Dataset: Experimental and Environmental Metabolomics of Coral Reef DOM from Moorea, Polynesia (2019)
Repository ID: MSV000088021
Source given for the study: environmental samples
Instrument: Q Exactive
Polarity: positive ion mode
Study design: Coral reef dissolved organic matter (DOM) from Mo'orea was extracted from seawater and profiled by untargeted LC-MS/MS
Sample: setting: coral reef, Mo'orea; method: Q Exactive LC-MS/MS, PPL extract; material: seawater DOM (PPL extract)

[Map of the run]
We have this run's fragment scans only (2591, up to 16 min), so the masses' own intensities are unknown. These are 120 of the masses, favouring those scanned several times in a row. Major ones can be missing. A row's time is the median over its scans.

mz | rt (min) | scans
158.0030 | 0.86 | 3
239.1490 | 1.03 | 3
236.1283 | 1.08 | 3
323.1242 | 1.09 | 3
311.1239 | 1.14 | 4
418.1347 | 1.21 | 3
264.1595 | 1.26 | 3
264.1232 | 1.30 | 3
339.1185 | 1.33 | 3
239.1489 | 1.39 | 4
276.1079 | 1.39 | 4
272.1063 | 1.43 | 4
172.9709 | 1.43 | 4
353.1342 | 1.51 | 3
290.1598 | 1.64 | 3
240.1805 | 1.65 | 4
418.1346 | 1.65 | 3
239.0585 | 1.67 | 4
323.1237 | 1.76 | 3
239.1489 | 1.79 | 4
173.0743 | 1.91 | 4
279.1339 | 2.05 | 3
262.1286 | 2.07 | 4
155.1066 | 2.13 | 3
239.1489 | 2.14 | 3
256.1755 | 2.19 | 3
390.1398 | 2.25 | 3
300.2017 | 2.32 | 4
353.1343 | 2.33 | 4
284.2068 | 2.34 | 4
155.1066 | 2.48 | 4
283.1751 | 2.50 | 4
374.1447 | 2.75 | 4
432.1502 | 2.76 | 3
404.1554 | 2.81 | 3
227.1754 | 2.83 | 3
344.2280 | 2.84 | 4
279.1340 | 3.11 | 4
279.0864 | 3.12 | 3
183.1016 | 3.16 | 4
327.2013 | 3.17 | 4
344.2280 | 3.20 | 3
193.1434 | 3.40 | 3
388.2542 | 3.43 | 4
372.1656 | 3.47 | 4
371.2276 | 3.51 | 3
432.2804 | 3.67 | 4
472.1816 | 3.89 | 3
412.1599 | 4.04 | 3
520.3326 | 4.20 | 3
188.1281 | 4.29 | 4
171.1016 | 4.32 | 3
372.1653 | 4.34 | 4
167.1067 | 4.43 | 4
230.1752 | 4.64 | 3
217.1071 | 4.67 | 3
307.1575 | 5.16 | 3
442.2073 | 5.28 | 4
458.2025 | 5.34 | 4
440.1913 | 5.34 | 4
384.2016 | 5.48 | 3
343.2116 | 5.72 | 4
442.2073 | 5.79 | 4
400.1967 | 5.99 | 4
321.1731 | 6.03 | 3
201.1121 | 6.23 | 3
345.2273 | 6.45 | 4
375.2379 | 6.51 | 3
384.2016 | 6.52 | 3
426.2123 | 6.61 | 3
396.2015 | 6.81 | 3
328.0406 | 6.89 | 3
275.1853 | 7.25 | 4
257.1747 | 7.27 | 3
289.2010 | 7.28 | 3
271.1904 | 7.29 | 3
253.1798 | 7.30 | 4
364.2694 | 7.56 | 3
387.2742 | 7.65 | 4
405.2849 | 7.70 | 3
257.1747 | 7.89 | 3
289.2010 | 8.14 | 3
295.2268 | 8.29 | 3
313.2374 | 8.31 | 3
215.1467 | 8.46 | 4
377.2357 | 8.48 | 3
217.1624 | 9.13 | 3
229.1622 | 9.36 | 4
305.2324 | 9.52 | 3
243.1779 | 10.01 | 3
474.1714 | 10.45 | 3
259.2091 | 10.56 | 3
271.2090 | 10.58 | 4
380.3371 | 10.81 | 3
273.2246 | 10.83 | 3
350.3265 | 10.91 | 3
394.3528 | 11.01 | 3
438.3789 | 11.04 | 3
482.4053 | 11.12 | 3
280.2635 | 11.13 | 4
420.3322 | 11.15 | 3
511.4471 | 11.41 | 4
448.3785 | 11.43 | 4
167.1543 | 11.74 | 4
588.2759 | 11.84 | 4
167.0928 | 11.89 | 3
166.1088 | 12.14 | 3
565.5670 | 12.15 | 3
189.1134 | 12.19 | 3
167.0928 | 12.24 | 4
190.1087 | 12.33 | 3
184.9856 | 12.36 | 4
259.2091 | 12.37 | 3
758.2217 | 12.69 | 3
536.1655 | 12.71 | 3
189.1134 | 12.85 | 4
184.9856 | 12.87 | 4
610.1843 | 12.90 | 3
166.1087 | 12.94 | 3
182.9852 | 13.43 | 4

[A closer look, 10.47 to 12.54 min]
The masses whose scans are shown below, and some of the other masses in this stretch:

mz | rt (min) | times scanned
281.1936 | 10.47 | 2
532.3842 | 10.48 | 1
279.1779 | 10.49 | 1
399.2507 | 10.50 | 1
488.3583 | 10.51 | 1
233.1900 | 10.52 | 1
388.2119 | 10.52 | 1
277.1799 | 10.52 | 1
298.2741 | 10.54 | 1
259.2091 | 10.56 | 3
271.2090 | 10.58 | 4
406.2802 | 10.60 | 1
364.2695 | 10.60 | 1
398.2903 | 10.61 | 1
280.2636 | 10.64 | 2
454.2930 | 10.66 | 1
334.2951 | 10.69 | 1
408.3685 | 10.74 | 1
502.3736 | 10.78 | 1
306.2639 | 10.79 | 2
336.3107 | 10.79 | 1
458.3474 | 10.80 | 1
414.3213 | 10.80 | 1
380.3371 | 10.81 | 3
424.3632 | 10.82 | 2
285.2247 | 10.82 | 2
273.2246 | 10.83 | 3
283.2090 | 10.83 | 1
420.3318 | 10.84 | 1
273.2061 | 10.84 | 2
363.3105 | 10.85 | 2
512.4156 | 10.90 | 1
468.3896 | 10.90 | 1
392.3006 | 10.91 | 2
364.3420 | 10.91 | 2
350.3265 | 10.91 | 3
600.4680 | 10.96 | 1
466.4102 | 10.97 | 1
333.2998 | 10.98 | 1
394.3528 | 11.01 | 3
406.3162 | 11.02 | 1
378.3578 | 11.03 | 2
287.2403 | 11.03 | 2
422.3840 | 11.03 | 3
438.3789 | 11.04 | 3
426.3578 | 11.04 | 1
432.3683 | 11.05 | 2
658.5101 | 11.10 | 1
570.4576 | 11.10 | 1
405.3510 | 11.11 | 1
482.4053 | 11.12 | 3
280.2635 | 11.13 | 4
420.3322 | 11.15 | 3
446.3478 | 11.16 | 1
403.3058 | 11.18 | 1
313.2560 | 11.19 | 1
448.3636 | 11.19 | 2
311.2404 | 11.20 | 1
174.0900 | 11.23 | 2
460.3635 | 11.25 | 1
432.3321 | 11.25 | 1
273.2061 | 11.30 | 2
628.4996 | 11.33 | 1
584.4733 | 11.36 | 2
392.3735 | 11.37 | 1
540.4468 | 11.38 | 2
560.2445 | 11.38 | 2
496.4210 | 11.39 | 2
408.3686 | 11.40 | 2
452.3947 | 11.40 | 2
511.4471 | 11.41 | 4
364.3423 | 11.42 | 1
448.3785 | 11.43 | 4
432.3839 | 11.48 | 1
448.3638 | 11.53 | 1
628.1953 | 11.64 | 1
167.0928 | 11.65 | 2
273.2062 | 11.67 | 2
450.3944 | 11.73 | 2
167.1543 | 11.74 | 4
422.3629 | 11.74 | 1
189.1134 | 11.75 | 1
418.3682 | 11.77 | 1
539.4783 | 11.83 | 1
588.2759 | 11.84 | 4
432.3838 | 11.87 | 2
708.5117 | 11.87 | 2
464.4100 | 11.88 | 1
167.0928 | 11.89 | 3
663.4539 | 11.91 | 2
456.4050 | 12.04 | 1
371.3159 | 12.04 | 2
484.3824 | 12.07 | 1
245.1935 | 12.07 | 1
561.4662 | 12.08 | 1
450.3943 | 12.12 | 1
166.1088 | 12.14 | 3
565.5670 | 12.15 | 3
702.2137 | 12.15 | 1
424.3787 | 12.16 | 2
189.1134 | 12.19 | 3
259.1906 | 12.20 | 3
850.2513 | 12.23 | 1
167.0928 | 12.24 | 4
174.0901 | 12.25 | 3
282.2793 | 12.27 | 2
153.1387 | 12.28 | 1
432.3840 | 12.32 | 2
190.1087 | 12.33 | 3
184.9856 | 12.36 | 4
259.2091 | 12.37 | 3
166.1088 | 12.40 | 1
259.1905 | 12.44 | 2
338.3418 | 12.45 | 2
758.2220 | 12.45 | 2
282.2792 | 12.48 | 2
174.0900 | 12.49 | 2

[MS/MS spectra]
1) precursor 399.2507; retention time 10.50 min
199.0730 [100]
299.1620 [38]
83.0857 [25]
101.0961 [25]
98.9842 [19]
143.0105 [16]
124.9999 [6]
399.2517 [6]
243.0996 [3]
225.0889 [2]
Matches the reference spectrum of Tri(butoxyethyl)phosphate. Formula C18H39O7P, ion [M+H]+, structure CCCCOCCOP(=O)(OCCOCCCC)OCCOCCCC. (Organic acids and derivatives / Organic phosphoric acids and derivatives).
Peak assignments: 83.0857 C6H11+; 98.9842 H4O4P+; 101.0961 C6H13O+ from *CCOCCCC; 124.9999 C2H6O4P+; 143.0105 C2H8O5P+; 199.0730 C6H16O5P+; 225.0889 C8H18O5P+; 243.0996 C8H20O6P+; 299.1620 C12H28O6P+ from *OP(=O)(OCCOCCCC)OCCOCCCC; 399.2517 C18H40O7P+ precursor

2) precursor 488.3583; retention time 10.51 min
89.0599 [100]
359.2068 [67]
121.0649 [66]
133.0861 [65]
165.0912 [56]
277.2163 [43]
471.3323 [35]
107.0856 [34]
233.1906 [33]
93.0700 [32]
Composition C26H50NO7+; not identified further. (p = 1.00). Likely class: Benzene and substituted derivatives.
Peak assignments: 93.0700 C7H9+; 107.0856 C8H11+; 121.0649 C8H9O+; 165.0912 C10H13O2+; 233.1906 C16H25O+; 359.2068 C18H31O7+; 471.3323 C26H47O7+ loss of NH3

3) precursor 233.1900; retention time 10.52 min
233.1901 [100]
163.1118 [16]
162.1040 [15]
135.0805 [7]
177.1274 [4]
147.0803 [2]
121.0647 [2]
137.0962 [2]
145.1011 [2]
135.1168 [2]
Composition C16H25O+; not identified further. (p = 1.00).
Peak assignments: 121.0647 C8H9O+; 135.0805 C9H11O+ loss of C7H14; 135.1168 C10H15+ loss of C6H10O; 137.0962 C9H13O+ loss of C7H12; 145.1011 C11H13+ loss of C5H12O; 147.0803 C10H11O+ loss of C6H14; 162.1040 C11H14O+•; 163.1118 C11H15O+ loss of C5H10; 177.1274 C12H17O+ loss of C4H8; 233.1901 C16H25O+ precursor

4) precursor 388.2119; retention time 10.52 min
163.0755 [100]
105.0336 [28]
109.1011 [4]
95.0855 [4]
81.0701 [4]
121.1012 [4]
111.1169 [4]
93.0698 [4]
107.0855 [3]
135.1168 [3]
Composition C22H30NO5+; not identified further. (p = 0.98).
Peak assignments: 81.0701 C6H9+; 95.0855 C7H11+; 105.0336 C7H5O+; 109.1011 C8H13+; 163.0755 C10H11O2+

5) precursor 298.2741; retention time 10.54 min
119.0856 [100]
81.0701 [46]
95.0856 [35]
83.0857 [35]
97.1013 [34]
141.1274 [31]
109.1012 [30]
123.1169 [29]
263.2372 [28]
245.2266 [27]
Composition C18H36NO2+; not identified further. (p = 1.00). Likely class: Fatty Acyls.
Peak assignments: 81.0701 C6H9+; 83.0857 C6H11+; 95.0856 C7H11+; 97.1013 C7H13+; 109.1012 C8H13+; 119.0856 C9H11+; 123.1169 C9H15+; 141.1274 C9H17O+; 245.2266 C18H29+ loss of 2 H2O + NH3; 263.2372 C18H31O+ loss of H2O + NH3

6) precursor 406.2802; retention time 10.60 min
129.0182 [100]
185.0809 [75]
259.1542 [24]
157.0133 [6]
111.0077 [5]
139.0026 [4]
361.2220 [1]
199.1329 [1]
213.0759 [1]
C20H40NO7+; most likely C20H36O7 as [M+NH4]+. No structure assigned. (p = 0.99). Likely class: Carboxylic acids and derivatives.
Peak assignments: 111.0077 C5H3O3+; 129.0182 C5H5O4+; 157.0133 C6H5O5+; 185.0809 C9H13O4+; 259.1542 C13H23O5+
Ranked candidates for C20H36O7 [M+NH4]+: CCCCCCOC(=O)C(O)(CC(=O)OCCCC)CC(=O)OCCCC (28%); CCCCCCOC(=O)CC(O)(CC(=O)OCCCC)C(=O)OCCCC (in silico) (15%); tributyl 2-ethoxypropane-1,2,3-tricarboxylate, CCCCOC(=O)CC(CC(=O)OCCCC)(OCC)C(=O)OCCCC (4%); other (53%)

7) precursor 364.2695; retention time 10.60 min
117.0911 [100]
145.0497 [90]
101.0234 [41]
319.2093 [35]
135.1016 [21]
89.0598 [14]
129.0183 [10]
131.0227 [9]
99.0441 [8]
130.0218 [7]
Best ion formula, uncertain: C18H38NO6+. (p = 0.85).
Peak assignments: 89.0598 C4H9O2+; 99.0441 C5H7O2+; 101.0234 C4H5O3+; 117.0911 C6H13O2+; 129.0183 C5H5O4+; 135.1016 C6H15O3+; 145.0497 C6H9O4+

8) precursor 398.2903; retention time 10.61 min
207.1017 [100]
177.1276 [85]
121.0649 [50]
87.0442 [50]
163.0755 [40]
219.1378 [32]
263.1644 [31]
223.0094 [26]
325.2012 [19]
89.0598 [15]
C22H40NO5+; most likely C22H36O5 as [M+NH4]+. No structure assigned. (p = 0.98).
Peak assignments: 87.0442 C4H7O2+; 121.0649 C8H9O+; 163.0755 C10H11O2+; 177.1276 C12H17O+; 207.1017 C12H15O3+; 325.2012 C18H29O5+ loss of C4H11N
Ranked candidates for C22H36O5 [M+NH4]+: CCCCOCCOCCOC(=O)CCc1cc(C)c(O)c(C(C)(C)C)c1 (in silico) (10%); other (90%)

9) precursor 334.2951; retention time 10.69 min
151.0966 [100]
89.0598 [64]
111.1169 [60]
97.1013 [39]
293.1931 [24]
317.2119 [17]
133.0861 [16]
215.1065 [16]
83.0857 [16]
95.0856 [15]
C18H40NO4+; most likely C18H36O4 as [M+NH4]+. No structure assigned. (p = 0.91).
Peak assignments: 83.0857 C6H11+; 95.0856 C7H11+; 97.1013 C7H13+; 111.1169 C8H15+; 151.0966 C6H15O4+
Ranked candidates for C18H36O4 [M+NH4]+: 2-[2-(2-dodec-1-enoxyethoxy)ethoxy]ethanol, CCCCCCCCCCC=COCCOCCOCCO (27%); other (73%)

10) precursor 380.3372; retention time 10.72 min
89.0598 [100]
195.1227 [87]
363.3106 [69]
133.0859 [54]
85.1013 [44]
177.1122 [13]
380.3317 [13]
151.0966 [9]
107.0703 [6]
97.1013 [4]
[M+NH4]+ of C20H42O5; probably 3,6,9,12-Tetraoxatetracosan-1-ol, CCCCCCCCCCCCOCCOCCOCCOCCO or a near isomer. (p = 0.83). Likely class: Organooxygen compounds.
Peak assignments: 85.1013 C6H13+; 97.1013 C7H13+; 107.0703 C4H11O3+; 151.0966 C6H15O4+; 195.1227 C8H19O5+; 363.3106 C20H43O5+ loss of NH3

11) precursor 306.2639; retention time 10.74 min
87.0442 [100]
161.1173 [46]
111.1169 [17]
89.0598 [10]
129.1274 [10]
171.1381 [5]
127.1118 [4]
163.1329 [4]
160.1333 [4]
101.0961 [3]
C16H36NO4+; most likely C16H32O4 as [M+NH4]+. No structure assigned. (p = 0.88).
Peak assignments: 87.0442 C4H7O2+; 111.1169 C8H15+; 127.1118 C8H15O+; 129.1274 C8H17O+; 161.1173 C8H17O3+

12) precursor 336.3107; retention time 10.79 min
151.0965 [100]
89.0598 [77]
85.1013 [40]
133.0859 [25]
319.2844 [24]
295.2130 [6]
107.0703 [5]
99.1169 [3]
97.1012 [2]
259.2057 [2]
[M+NH4]+ of C18H38O4; probably Triethylene Glycol Monododecyl Ether, CCCCCCCCCCCCOCCOCCOCCO or a near isomer. (p = 0.72). Likely class: Organooxygen compounds.
Peak assignments: 85.1013 C6H13+; 107.0703 C4H11O3+; 151.0965 C6H15O4+; 319.2844 C18H39O4+ loss of NH3

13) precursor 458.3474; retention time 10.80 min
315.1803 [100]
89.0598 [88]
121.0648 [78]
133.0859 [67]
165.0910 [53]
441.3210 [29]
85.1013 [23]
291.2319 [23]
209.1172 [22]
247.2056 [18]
C25H48NO6+; most likely C25H44O6 as [M+NH4]+. No structure assigned. (p = 1.00).
Peak assignments: 85.1013 C6H13+; 121.0648 C8H9O+; 165.0910 C10H13O2+; 209.1172 C12H17O3+; 247.2056 C17H27O+; 315.1803 C16H27O6+; 441.3210 C25H45O6+ loss of NH3
Ranked candidates for C25H44O6 [M+NH4]+: CCCCCCC(C)(C)c1ccc(OCCOCCOCCOCCOCCO)cc1 (28%); CCCCCCCCCc1ccc(OCCOCCOCCOCCOCCO)cc1 (14%); other (58%)

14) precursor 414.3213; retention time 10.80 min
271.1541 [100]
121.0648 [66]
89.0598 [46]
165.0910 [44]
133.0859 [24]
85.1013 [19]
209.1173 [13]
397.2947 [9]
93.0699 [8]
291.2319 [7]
C23H44NO5+; most likely C23H40O5 as [M+NH4]+. No structure assigned. (p = 1.00).
Peak assignments: 85.1013 C6H13+; 93.0699 C7H9+; 121.0648 C8H9O+; 165.0910 C10H13O2+; 209.1173 C12H17O3+; 271.1541 C14H23O5+; 397.2947 C23H41O5+ loss of NH3

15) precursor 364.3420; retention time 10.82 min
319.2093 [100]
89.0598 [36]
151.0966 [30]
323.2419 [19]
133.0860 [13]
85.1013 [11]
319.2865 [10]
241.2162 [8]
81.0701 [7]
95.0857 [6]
Best ion formula, uncertain: C20H46NO4+.

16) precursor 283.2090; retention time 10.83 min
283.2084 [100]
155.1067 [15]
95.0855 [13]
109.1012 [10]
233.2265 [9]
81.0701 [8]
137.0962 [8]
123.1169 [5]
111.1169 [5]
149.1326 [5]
Best ion formula, uncertain: C17H31OS+. (p = 0.61).
Peak assignments: 81.0701 C6H9+; 95.0855 C7H11+; 109.1012 C8H13+; 111.1169 C8H15+; 123.1169 C9H15+; 137.0962 C9H13O+; 149.1326 C11H17+; 233.2265 C17H29+ loss of H2OS; 283.2084 C17H31OS+ precursor

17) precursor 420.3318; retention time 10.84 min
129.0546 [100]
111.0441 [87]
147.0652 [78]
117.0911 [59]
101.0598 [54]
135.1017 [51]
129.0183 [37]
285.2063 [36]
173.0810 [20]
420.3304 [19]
[M+NH4]+ of C22H42O6; probably Bis(2-butoxyethyl) decanedioate, CCCCOCCOC(=O)CCCCCCCCC(=O)OCCOCCCC or a near isomer. (p = 0.76). Likely class: Fatty Acyls.
Peak assignments: 101.0598 C5H9O2+; 111.0441 C6H7O2+; 117.0911 C6H13O2+; 129.0183 C5H5O4+; 129.0546 C6H9O3+; 135.1017 C6H15O3+; 147.0652 C6H11O4+; 173.0810 C8H13O4+; 420.3304 C22H46NO6+ precursor

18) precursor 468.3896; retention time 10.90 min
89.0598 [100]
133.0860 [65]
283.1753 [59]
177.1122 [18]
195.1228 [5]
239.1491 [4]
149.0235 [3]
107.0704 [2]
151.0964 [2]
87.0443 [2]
C24H54NO7+; most likely C24H50O7 as [M+NH4]+. No structure assigned. (p = 0.84). Likely class: Organooxygen compounds.
Peak assignments: 195.1228 C8H19O5+; 239.1491 C10H23O6+; 283.1753 C12H27O7+
Ranked candidates for C24H50O7 [M+NH4]+: Hexaethylene glycol monododecyl ether, CCCCCCCCCCCCOCCOCCOCCOCCOCCOCCO (38%); CCCCCCCCCCC(C)OCCOCCOCCOCCOCCOCCO (in silico) (5%); other (57%)

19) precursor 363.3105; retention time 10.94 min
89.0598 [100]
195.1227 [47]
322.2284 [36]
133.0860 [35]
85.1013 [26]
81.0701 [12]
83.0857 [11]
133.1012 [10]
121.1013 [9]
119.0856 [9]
This mass peaks at the same time as that of scan 10, and together they fit one molecule, C20H42O5, as [M+NH4]+ there and [M+H]+ here. [M+H]+ of C20H42O5; a weak lead is 3,6,9,12-Tetraoxatetracosan-1-ol, CCCCCCCCCCCCOCCOCCOCCOCCO or something close to it. (p = 0.56). Likely class: Organooxygen compounds.
Peak assignments: 81.0701 C6H9+; 83.0857 C6H11+; 85.1013 C6H13+; 119.0856 C9H11+; 121.1013 C9H13+; 133.1012 C10H13+; 195.1227 C8H19O5+
Ranked candidates for C20H42O5 [M+H]+: 3,6,9,12-Tetraoxatetracosan-1-ol, CCCCCCCCCCCCOCCOCCOCCOCCO (29%); 2-[2-[2-[2-(3-methylundecoxy)ethoxy]ethoxy]ethoxy]ethanol, CCCCCCCCC(C)CCOCCOCCOCCOCCO (3%); other (68%)

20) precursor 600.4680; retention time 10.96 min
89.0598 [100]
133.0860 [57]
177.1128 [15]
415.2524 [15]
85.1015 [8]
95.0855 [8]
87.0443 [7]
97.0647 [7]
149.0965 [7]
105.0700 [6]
[M+NH4]+ of C30H62O10; probably Polidocanol, CCCCCCCCCCCCOCCOCCOCCOCCOCCOCCOCCOCCOCCO or a near isomer. (p = 0.81). Likely class: Organooxygen compounds.
Peak assignments: 85.1015 C6H13+; 87.0443 C4H7O2+; 89.0598 C4H9O2+; 95.0855 C7H11+; 97.0647 C6H9O+; 105.0700 C8H9+; 133.0860 C6H13O3+; 149.0965 C10H13O+; 177.1128 C8H17O4+

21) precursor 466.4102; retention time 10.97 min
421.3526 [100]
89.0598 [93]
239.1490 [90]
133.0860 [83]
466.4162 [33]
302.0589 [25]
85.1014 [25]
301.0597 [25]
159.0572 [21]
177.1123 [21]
[M+NH4]+ of C25H52O6; a weak lead is CCCCCCCCCCCCCCCOCCOCCOCCOCCOCCO or something close to it. (p = 0.52). Likely class: Organooxygen compounds.
Peak assignments: 85.1014 C6H13+; 239.1490 C10H23O6+; 421.3526 C23H49O6+ loss of C2H7N
Ranked candidates for C25H52O6 [M+NH4]+: CCCCCCCCCCCCCCCOCCOCCOCCOCCOCCO (27%); other (73%)

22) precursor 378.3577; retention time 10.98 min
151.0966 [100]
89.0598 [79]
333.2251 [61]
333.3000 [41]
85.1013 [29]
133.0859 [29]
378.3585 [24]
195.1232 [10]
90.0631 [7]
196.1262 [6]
[M+NH4]+ of C21H44O4; a weak lead is 2-[2-(2-pentadecoxyethoxy)ethoxy]ethanol, CCCCCCCCCCCCCCCOCCOCCOCCO or something close to it. (p = 0.51).
Peak assignments: 85.1013 C6H13+; 151.0966 C6H15O4+; 333.3000 C19H41O4+ loss of C2H7N; 378.3585 C21H48NO4+ precursor
Ranked candidates for C21H44O4 [M+NH4]+: 2-[2-(2-pentadecoxyethoxy)ethoxy]ethanol, CCCCCCCCCCCCCCCOCCOCCOCCO (23%); other (77%)

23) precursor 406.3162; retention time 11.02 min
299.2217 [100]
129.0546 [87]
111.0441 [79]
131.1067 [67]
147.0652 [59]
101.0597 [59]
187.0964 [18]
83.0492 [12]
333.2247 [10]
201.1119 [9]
C21H44NO6+; most likely C21H40O6 as [M+NH4]+. No structure assigned. (p = 0.98). Likely class: Fatty Acyls.
Peak assignments: 83.0492 C5H7O+; 101.0597 C5H9O2+; 111.0441 C6H7O2+; 129.0546 C6H9O3+; 131.1067 C7H15O2+; 147.0652 C6H11O4+; 187.0964 C9H15O4+; 201.1119 C10H17O4+

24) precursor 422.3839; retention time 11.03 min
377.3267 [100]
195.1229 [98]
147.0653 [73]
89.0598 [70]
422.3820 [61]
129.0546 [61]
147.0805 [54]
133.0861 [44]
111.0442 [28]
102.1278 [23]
Best ion formula, uncertain: C23H52NO5+. (p = 0.51).
Peak assignments: 111.0442 C6H7O2+; 129.0546 C6H9O3+; 147.0653 C6H11O4+; 195.1229 C8H19O5+; 377.3267 C21H45O5+ loss of C2H7N; 422.3820 C23H52NO5+ precursor

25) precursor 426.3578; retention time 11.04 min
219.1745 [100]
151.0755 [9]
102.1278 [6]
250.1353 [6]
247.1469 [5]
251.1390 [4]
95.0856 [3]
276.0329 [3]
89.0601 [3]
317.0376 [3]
C25H48NO4+; most likely C25H44O4 as [M+NH4]+. No structure assigned. (p = 0.81).
Peak assignments: 151.0755 C9H11O2+; 219.1745 C15H23O+

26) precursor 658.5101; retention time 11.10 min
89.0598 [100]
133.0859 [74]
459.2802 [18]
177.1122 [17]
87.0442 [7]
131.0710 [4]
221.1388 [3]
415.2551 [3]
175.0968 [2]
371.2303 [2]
C33H72NO11+; most likely C33H68O11 as [M+NH4]+. No structure assigned. (p = 0.78). Likely class: Organooxygen compounds.
Peak assignments: 87.0442 C4H7O2+; 89.0598 C4H9O2+; 133.0859 C6H13O3+; 177.1122 C8H17O4+; 459.2802 C20H43O11+
Ranked candidates for C33H68O11 [M+NH4]+: C13-Alcohol-10-ethoxylate, CCCCCCCCCCCCCOCCOCCOCCOCCOCCOCCOCCOCCOCCOCCO (23%); CCCCCCCCCCCC(C)OCCOCCOCCOCCOCCOCCOCCOCCOCCOCCO (20%); CC(C)CCCCCCCCCCOCCOCCOCCOCCOCCOCCOCCOCCOCCOCCO (5%); other (52%)

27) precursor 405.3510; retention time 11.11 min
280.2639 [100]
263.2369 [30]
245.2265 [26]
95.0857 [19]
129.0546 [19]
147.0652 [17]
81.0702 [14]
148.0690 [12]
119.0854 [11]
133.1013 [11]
Fragments with one fitting formula: 147.0652 C6H11O4+, 133.1013 C10H13+, 129.0546 C6H9O3+, 119.0854 C9H11+, 95.0857 C7H11+, 81.0702 C6H9+. No confident formula. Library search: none.

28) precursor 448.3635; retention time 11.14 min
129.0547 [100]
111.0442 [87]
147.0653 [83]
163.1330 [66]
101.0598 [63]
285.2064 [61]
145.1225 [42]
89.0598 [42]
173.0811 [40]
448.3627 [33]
[M+NH4]+ of C24H46O6; a weak lead is 2-[2-(2-octanoyloxyethoxy)ethoxy]ethyl decanoate, CCCCCCCCCC(=O)OCCOCCOCCOC(=O)CCCCCCC or something close to it. (p = 0.50).
Peak assignments: 101.0598 C5H9O2+; 111.0442 C6H7O2+; 129.0547 C6H9O3+; 145.1225 C8H17O2+; 147.0653 C6H11O4+; 163.1330 C8H19O3+; 173.0811 C8H13O4+; 448.3627 C24H50NO6+ precursor

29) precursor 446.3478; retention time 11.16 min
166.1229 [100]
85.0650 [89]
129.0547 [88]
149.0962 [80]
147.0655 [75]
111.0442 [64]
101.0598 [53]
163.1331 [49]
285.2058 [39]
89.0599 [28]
Best ion formula, uncertain: C24H48NO6+. (p = 0.67).
Peak assignments: 85.0650 C5H9O+; 101.0598 C5H9O2+; 111.0442 C6H7O2+; 129.0547 C6H9O3+; 147.0655 C6H11O4+; 149.0962 C10H13O+; 163.1331 C8H19O3+; 166.1229 C10H16NO+; 285.2058 C16H29O4+

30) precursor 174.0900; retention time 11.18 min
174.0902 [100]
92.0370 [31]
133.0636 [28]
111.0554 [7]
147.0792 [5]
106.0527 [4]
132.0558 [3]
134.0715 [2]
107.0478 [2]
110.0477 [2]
Mass differences fit HCN to 147.0792. Fragments with one fitting formula: 134.0715 C7H8N3+, 132.0558 C7H6N3+. No confident formula. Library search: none.

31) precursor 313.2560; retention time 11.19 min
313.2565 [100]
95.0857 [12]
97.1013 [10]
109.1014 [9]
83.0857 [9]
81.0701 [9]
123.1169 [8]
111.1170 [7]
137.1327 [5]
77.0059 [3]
Best ion formula, uncertain: C19H37OS+. (p = 0.85).
Peak assignments: 77.0059 C2H5OS+; 81.0701 C6H9+; 83.0857 C6H11+; 95.0857 C7H11+; 97.1013 C7H13+; 109.1014 C8H13+; 111.1170 C8H15+; 123.1169 C9H15+; 137.1327 C10H17+; 313.2565 C19H37OS+ precursor

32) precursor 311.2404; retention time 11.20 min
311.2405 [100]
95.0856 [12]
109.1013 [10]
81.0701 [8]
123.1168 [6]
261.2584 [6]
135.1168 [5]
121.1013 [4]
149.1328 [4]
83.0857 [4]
Fragments with one fitting formula: 149.1328 C11H17+, 135.1168 C10H15+, 123.1168 C9H15+, 121.1013 C9H13+, 109.1013 C8H13+, 95.0856 C7H11+, 83.0857 C6H11+, 81.0701 C6H9+. Formula candidates: C19H35OS+, score 0.41. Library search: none.

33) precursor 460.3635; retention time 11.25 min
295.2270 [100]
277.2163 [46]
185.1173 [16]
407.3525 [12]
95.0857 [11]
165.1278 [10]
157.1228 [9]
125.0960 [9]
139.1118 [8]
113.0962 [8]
Best ion formula, uncertain: C25H50NO6+. A better scan would help confirm this. Some main peaks are unassigned, so the spectrum may be mixed.

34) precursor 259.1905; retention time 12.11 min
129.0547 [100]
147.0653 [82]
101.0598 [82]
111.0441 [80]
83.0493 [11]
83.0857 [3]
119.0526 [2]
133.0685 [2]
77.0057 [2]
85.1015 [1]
[M+H]+ of C14H26O4; probably Mono(2-ethylhexyl) adipate, CCCCC(CC)COC(=O)CCCCC(=O)O or a near isomer. (p = 0.81). Likely class: Fatty Acyls.
Peak assignments: 83.0493 C5H7O+; 101.0598 C5H9O2+; 111.0441 C6H7O2+; 129.0547 C6H9O3+; 147.0653 C6H11O4+
Ranked candidates for C14H26O4 [M+H]+: Mono(2-ethylhexyl) adipate, CCCCC(CC)COC(=O)CCCCC(=O)O (31%); Diisobutyl adipate, CC(C)COC(=O)CCCCC(=O)OCC(C)C (4%); other (65%)

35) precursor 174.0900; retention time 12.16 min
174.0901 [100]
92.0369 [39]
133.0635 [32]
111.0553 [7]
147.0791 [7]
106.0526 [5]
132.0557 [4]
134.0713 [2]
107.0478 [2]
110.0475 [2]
Mass differences fit HCN to 147.0791. Fragments with one fitting formula: 134.0713 C7H8N3+, 132.0557 C7H6N3+. No confident formula. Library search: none.

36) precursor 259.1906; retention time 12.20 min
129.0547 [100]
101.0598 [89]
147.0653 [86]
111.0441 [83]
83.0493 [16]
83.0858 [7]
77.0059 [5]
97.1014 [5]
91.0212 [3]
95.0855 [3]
[M+H]+ of C14H26O4; probably Mono(2-ethylhexyl) adipate, CCCCC(CC)COC(=O)CCCCC(=O)O or a near isomer. (p = 0.81). Likely class: Fatty Acyls.
Peak assignments: 83.0493 C5H7O+; 83.0858 C6H11+; 97.1014 C7H13+; 101.0598 C5H9O2+; 111.0441 C6H7O2+; 129.0547 C6H9O3+; 147.0653 C6H11O4+
Ranked candidates for C14H26O4 [M+H]+: Mono(2-ethylhexyl) adipate, CCCCC(CC)COC(=O)CCCCC(=O)O (31%); Diisobutyl adipate, CC(C)COC(=O)CCCCC(=O)OCC(C)C (4%); other (65%)

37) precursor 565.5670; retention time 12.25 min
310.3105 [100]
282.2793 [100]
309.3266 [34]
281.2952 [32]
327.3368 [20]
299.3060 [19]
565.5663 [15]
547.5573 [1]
[M+H]+ of C36H72N2O2; probably N-[2-(hexadecanoylamino)ethyl]octadecanamide, CCCCCCCCCCCCCCCCCC(=O)NCCNC(=O)CCCCCCCCCCCCCCC or a near isomer. (p = 0.73). Likely class: Fatty Acyls.
Peak assignments: 281.2952 C18H37N2+; 282.2793 C18H36NO+; 299.3060 C18H39N2O+; 309.3266 C20H41N2+; 310.3105 C20H40NO+; 327.3368 C20H43N2O+; 565.5663 C36H73N2O2+ precursor

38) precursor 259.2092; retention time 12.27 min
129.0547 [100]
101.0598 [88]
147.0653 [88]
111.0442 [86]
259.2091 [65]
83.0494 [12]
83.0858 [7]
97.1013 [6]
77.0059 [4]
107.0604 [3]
Composition C15H31OS+; not identified further. A better scan would help confirm this. Some main peaks are unassigned, so the spectrum may be mixed.

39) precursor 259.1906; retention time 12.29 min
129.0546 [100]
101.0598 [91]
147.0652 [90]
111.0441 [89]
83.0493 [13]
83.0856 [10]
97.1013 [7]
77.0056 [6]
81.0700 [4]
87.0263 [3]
[M+H]+ of C14H26O4; probably Mono(2-ethylhexyl) adipate, CCCCC(CC)COC(=O)CCCCC(=O)O or a near isomer. (p = 0.80). Likely class: Fatty Acyls.
Peak assignments: 83.0493 C5H7O+; 83.0856 C6H11+; 97.1013 C7H13+; 101.0598 C5H9O2+; 111.0441 C6H7O2+; 129.0546 C6H9O3+; 147.0652 C6H11O4+
Ranked candidates for C14H26O4 [M+H]+: Mono(2-ethylhexyl) adipate, CCCCC(CC)COC(=O)CCCCC(=O)O (31%); Diisobutyl adipate, CC(C)COC(=O)CCCCC(=O)OCC(C)C (4%); other (65%)

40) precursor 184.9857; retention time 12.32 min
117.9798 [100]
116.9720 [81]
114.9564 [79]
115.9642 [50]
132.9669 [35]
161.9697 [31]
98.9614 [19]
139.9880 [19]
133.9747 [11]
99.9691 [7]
Reads as inorganic or metal-containing ion. (p = 0.80)

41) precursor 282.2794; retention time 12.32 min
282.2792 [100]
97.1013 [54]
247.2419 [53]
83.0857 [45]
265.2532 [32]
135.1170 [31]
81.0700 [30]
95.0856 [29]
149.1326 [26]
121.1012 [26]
A weak lead: FA 18:1 amide, C18H35NO, [M+H]+. (p = 0.64).
Peak assignments: 81.0700 C6H9+; 83.0857 C6H11+; 95.0856 C7H11+; 97.1013 C7H13+; 121.1012 C9H13+; 135.1170 C10H15+; 149.1326 C11H17+; 247.2419 C18H31+ loss of H2O + NH3; 265.2532 C18H33O+ loss of NH3; 282.2792 C18H36NO+ precursor

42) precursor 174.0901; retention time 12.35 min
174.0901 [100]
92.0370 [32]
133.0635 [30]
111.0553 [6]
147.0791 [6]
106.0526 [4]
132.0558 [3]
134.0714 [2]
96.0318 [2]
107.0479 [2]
Mass differences fit HCN to 147.0791. Fragments with one fitting formula: 134.0714 C7H8N3+, 132.0558 C7H6N3+. No confident formula. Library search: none.

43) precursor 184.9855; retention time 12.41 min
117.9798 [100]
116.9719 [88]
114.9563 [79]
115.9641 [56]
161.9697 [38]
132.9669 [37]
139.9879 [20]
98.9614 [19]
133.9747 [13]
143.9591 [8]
Reads as inorganic or metal-containing ion. (p = 0.80)

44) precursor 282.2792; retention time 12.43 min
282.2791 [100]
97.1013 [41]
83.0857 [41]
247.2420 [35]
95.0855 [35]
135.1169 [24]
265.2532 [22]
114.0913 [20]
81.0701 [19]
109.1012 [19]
A weak lead: FA 18:1 amide, C18H35NO, [M+H]+. (p = 0.64).
Peak assignments: 81.0701 C6H9+; 83.0857 C6H11+; 95.0855 C7H11+; 97.1013 C7H13+; 109.1012 C8H13+; 114.0913 C6H12NO+; 135.1169 C10H15+; 247.2420 C18H31+ loss of H2O + NH3; 265.2532 C18H33O+ loss of NH3; 282.2791 C18H36NO+ precursor

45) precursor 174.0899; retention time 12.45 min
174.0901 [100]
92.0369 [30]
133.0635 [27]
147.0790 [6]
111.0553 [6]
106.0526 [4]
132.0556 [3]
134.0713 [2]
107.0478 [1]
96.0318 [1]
Mass differences fit HCN to 147.0790. Fragments with one fitting formula: 134.0713 C7H8N3+, 132.0556 C7H6N3+. No confident formula. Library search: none.

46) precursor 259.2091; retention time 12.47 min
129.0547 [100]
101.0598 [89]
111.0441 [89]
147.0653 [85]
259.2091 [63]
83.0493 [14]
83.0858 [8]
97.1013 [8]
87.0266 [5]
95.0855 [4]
Composition C15H31OS+; not identified further. A better scan would help confirm this. Some main peaks are unassigned, so the spectrum may be mixed.

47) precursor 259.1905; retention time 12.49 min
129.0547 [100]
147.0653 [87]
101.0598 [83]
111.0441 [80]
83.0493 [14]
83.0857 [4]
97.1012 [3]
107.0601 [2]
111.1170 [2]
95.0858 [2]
[M+H]+ of C14H26O4; probably Mono(2-ethylhexyl) adipate, CCCCC(CC)COC(=O)CCCCC(=O)O or a near isomer. (p = 0.81). Likely class: Fatty Acyls.
Peak assignments: 83.0493 C5H7O+; 83.0857 C6H11+; 101.0598 C5H9O2+; 111.0441 C6H7O2+; 129.0547 C6H9O3+; 147.0653 C6H11O4+
Ranked candidates for C14H26O4 [M+H]+: Mono(2-ethylhexyl) adipate, CCCCC(CC)COC(=O)CCCCC(=O)O (31%); Diisobutyl adipate, CC(C)COC(=O)CCCCC(=O)OCC(C)C (4%); other (65%)

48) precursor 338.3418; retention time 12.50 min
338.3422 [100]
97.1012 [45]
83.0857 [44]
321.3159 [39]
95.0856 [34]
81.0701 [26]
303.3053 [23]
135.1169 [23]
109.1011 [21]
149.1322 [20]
C22H44NO+; most likely C22H43NO as [M+H]+. No structure assigned. (p = 0.98). Likely class: Fatty Acyls.
Peak assignments: 81.0701 C6H9+; 83.0857 C6H11+; 95.0856 C7H11+; 97.1012 C7H13+; 109.1011 C8H13+; 135.1169 C10H15+; 149.1322 C11H17+; 303.3053 C22H39+ loss of H2O + NH3; 321.3159 C22H41O+ loss of NH3; 338.3422 C22H44NO+ precursor

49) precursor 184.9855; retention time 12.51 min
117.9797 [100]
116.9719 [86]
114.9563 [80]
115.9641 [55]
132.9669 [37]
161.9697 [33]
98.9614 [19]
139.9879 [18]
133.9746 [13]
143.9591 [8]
Reads as inorganic or metal-containing ion. (p = 0.80)

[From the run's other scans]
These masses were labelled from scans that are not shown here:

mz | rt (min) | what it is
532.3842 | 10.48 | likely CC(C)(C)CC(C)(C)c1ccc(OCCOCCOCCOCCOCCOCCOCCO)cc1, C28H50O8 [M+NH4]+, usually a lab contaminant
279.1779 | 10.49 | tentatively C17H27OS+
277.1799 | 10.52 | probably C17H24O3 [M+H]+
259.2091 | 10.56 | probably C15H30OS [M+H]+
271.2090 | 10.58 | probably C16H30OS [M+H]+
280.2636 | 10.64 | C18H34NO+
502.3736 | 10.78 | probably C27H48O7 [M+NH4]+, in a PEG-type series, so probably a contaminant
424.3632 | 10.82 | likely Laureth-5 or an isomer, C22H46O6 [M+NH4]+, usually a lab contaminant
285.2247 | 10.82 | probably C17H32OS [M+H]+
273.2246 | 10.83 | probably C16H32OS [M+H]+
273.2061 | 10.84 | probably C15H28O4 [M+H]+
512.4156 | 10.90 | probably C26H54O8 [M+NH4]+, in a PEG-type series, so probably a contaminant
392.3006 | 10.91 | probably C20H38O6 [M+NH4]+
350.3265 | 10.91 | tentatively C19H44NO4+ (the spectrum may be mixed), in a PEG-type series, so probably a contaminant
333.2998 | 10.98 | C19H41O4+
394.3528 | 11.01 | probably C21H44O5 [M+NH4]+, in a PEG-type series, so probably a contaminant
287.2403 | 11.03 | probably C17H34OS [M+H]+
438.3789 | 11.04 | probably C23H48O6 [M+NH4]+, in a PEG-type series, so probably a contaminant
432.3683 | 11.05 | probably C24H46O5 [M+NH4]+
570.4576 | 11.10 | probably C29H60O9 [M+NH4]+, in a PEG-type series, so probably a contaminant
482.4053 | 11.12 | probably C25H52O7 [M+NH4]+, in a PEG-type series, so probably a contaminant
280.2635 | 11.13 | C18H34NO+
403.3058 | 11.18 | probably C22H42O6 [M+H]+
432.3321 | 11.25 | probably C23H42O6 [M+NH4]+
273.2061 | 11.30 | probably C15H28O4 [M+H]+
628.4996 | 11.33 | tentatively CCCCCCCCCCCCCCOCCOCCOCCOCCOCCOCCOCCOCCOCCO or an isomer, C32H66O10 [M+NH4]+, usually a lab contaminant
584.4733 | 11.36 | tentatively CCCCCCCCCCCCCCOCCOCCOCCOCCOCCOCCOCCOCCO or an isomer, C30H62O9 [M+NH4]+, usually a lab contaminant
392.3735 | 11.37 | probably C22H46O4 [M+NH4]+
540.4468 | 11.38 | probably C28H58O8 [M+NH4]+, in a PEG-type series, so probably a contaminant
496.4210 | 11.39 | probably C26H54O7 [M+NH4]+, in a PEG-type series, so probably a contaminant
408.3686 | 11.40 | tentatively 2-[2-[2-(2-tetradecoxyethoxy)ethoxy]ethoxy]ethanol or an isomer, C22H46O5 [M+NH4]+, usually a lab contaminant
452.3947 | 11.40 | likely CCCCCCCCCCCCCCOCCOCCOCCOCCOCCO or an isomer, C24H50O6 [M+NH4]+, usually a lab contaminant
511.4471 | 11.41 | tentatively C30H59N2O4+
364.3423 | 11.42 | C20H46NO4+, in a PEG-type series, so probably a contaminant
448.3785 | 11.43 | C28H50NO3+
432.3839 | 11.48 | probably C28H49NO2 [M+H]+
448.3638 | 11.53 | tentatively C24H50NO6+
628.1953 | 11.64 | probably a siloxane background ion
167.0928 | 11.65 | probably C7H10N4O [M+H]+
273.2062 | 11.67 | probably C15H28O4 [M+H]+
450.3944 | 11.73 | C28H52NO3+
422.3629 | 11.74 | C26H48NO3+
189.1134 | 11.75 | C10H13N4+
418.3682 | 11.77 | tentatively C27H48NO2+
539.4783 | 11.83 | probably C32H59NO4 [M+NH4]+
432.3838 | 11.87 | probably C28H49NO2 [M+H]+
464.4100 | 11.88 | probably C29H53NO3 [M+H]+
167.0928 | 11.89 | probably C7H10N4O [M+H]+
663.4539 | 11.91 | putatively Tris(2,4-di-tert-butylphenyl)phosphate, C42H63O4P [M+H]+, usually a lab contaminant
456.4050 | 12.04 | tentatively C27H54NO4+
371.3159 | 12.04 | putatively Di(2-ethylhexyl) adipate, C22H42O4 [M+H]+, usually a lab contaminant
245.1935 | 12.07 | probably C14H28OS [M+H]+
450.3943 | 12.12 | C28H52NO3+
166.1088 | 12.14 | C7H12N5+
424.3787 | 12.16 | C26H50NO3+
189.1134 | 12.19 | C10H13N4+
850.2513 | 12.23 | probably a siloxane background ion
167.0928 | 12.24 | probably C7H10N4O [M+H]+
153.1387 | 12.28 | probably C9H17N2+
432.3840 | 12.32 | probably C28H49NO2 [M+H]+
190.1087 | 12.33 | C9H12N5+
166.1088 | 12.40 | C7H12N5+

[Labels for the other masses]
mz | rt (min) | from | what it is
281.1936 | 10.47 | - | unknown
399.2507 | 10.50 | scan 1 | putatively Tri(butoxyethyl)phosphate, C18H39O7P [M+H]+, usually a lab contaminant
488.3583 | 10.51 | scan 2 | C26H50NO7+
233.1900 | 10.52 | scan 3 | C16H25O+
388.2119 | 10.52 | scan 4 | C22H30NO5+
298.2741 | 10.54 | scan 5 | C18H36NO2+
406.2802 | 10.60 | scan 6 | probably C20H36O7 [M+NH4]+
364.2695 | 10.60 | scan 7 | tentatively C18H38NO6+
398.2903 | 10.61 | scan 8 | probably C22H36O5 [M+NH4]+
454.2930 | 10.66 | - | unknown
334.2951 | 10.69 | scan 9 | probably C18H36O4 [M+NH4]+
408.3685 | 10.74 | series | probably an ethoxylated polymer, one of a series with steps of C2H4O
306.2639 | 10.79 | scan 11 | probably C16H32O4 [M+NH4]+
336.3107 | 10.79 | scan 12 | likely Triethylene Glycol Monododecyl Ether or an isomer, C18H38O4 [M+NH4]+, usually a lab contaminant
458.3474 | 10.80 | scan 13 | probably C25H44O6 [M+NH4]+, in a PEG-type series, so probably a contaminant
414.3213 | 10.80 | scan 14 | probably C23H40O5 [M+NH4]+, in a PEG-type series, so probably a contaminant
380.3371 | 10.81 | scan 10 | likely 3,6,9,12-Tetraoxatetracosan-1-ol or an isomer, C20H42O5 [M+NH4]+, usually a lab contaminant
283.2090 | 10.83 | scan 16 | tentatively C17H31OS+
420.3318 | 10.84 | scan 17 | likely Bis(2-butoxyethyl) decanedioate or an isomer, C22H42O6 [M+NH4]+, usually a lab contaminant
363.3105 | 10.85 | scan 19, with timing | probably [M+H]+ of the molecule that gives 380.3371 (likely 3,6,9,12-Tetraoxatetracosan-1-ol or an isomer), usually a lab contaminant
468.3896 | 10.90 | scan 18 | probably C24H50O7 [M+NH4]+, in a PEG-type series, so probably a contaminant
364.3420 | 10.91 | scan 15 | tentatively C20H46NO4+, in a PEG-type series, so probably a contaminant
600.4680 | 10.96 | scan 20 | likely Polidocanol or an isomer, C30H62O10 [M+NH4]+, usually a lab contaminant
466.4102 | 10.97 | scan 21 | tentatively CCCCCCCCCCCCCCCOCCOCCOCCOCCOCCO or an isomer, C25H52O6 [M+NH4]+, usually a lab contaminant
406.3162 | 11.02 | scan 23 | probably C21H40O6 [M+NH4]+
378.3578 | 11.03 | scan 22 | tentatively 2-[2-(2-pentadecoxyethoxy)ethoxy]ethanol or an isomer, C21H44O4 [M+NH4]+, usually a lab contaminant
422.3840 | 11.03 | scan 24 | tentatively C23H52NO5+
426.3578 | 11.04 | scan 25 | probably C25H44O4 [M+NH4]+
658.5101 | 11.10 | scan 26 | probably C33H68O11 [M+NH4]+
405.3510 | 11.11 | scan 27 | unknown
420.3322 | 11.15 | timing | probably [M+NH4]+ of the molecule that gives 403.3058 (C22H42O6)
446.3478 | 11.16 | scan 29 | tentatively C24H48NO6+
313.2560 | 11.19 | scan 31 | tentatively C19H37OS+
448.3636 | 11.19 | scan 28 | tentatively 2-[2-(2-octanoyloxyethoxy)ethoxy]ethyl decanoate or an isomer, C24H46O6 [M+NH4]+, usually a lab contaminant
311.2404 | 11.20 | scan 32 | unknown
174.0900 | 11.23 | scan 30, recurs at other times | unknown (perhaps background, or a peak's tail)
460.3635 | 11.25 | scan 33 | tentatively C25H50NO6+ (the spectrum may be mixed)
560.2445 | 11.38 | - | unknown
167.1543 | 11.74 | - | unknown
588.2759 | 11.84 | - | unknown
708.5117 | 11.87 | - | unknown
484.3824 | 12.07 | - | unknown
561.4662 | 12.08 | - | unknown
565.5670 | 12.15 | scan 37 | likely N-[2-(hexadecanoylamino)ethyl]octadecanamide or an isomer, C36H72N2O2 [M+H]+, usually a lab contaminant
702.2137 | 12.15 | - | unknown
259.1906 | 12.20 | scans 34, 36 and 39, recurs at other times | likely Mono(2-ethylhexyl) adipate or an isomer, C14H26O4 [M+H]+, usually a lab contaminant (perhaps background, or a peak's tail)
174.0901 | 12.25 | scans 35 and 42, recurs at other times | unknown (perhaps background, or a peak's tail)
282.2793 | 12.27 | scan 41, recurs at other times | tentatively FA 18:1 amide, C18H35NO [M+H]+, usually a lab contaminant (perhaps background, or a peak's tail)
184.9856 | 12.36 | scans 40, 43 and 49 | probably an inorganic or metal-containing ion
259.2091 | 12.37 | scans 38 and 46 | probably C15H31OS+ (the spectrum may be mixed)
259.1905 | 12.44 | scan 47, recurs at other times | likely Mono(2-ethylhexyl) adipate or an isomer, C14H26O4 [M+H]+, usually a lab contaminant (perhaps background, or a peak's tail)
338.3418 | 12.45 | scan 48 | probably C22H43NO [M+H]+
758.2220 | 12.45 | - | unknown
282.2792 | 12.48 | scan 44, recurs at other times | tentatively FA 18:1 amide, C18H35NO [M+H]+, usually a lab contaminant (perhaps background, or a peak's tail)
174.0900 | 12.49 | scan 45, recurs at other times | unknown (perhaps background, or a peak's tail)

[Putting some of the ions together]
- At 10.81 min, 2 masses probably come from one molecule, likely 3,6,9,12-Tetraoxatetracosan-1-ol or an isomer (C20H42O5), usually a lab contaminant: 380.3371 [M+NH4]+ and 363.3105 [M+H]+.
- At 11.18 min, 2 masses probably come from one molecule, C22H42O6: 403.3058 [M+H]+ and 420.3322 [M+NH4]+.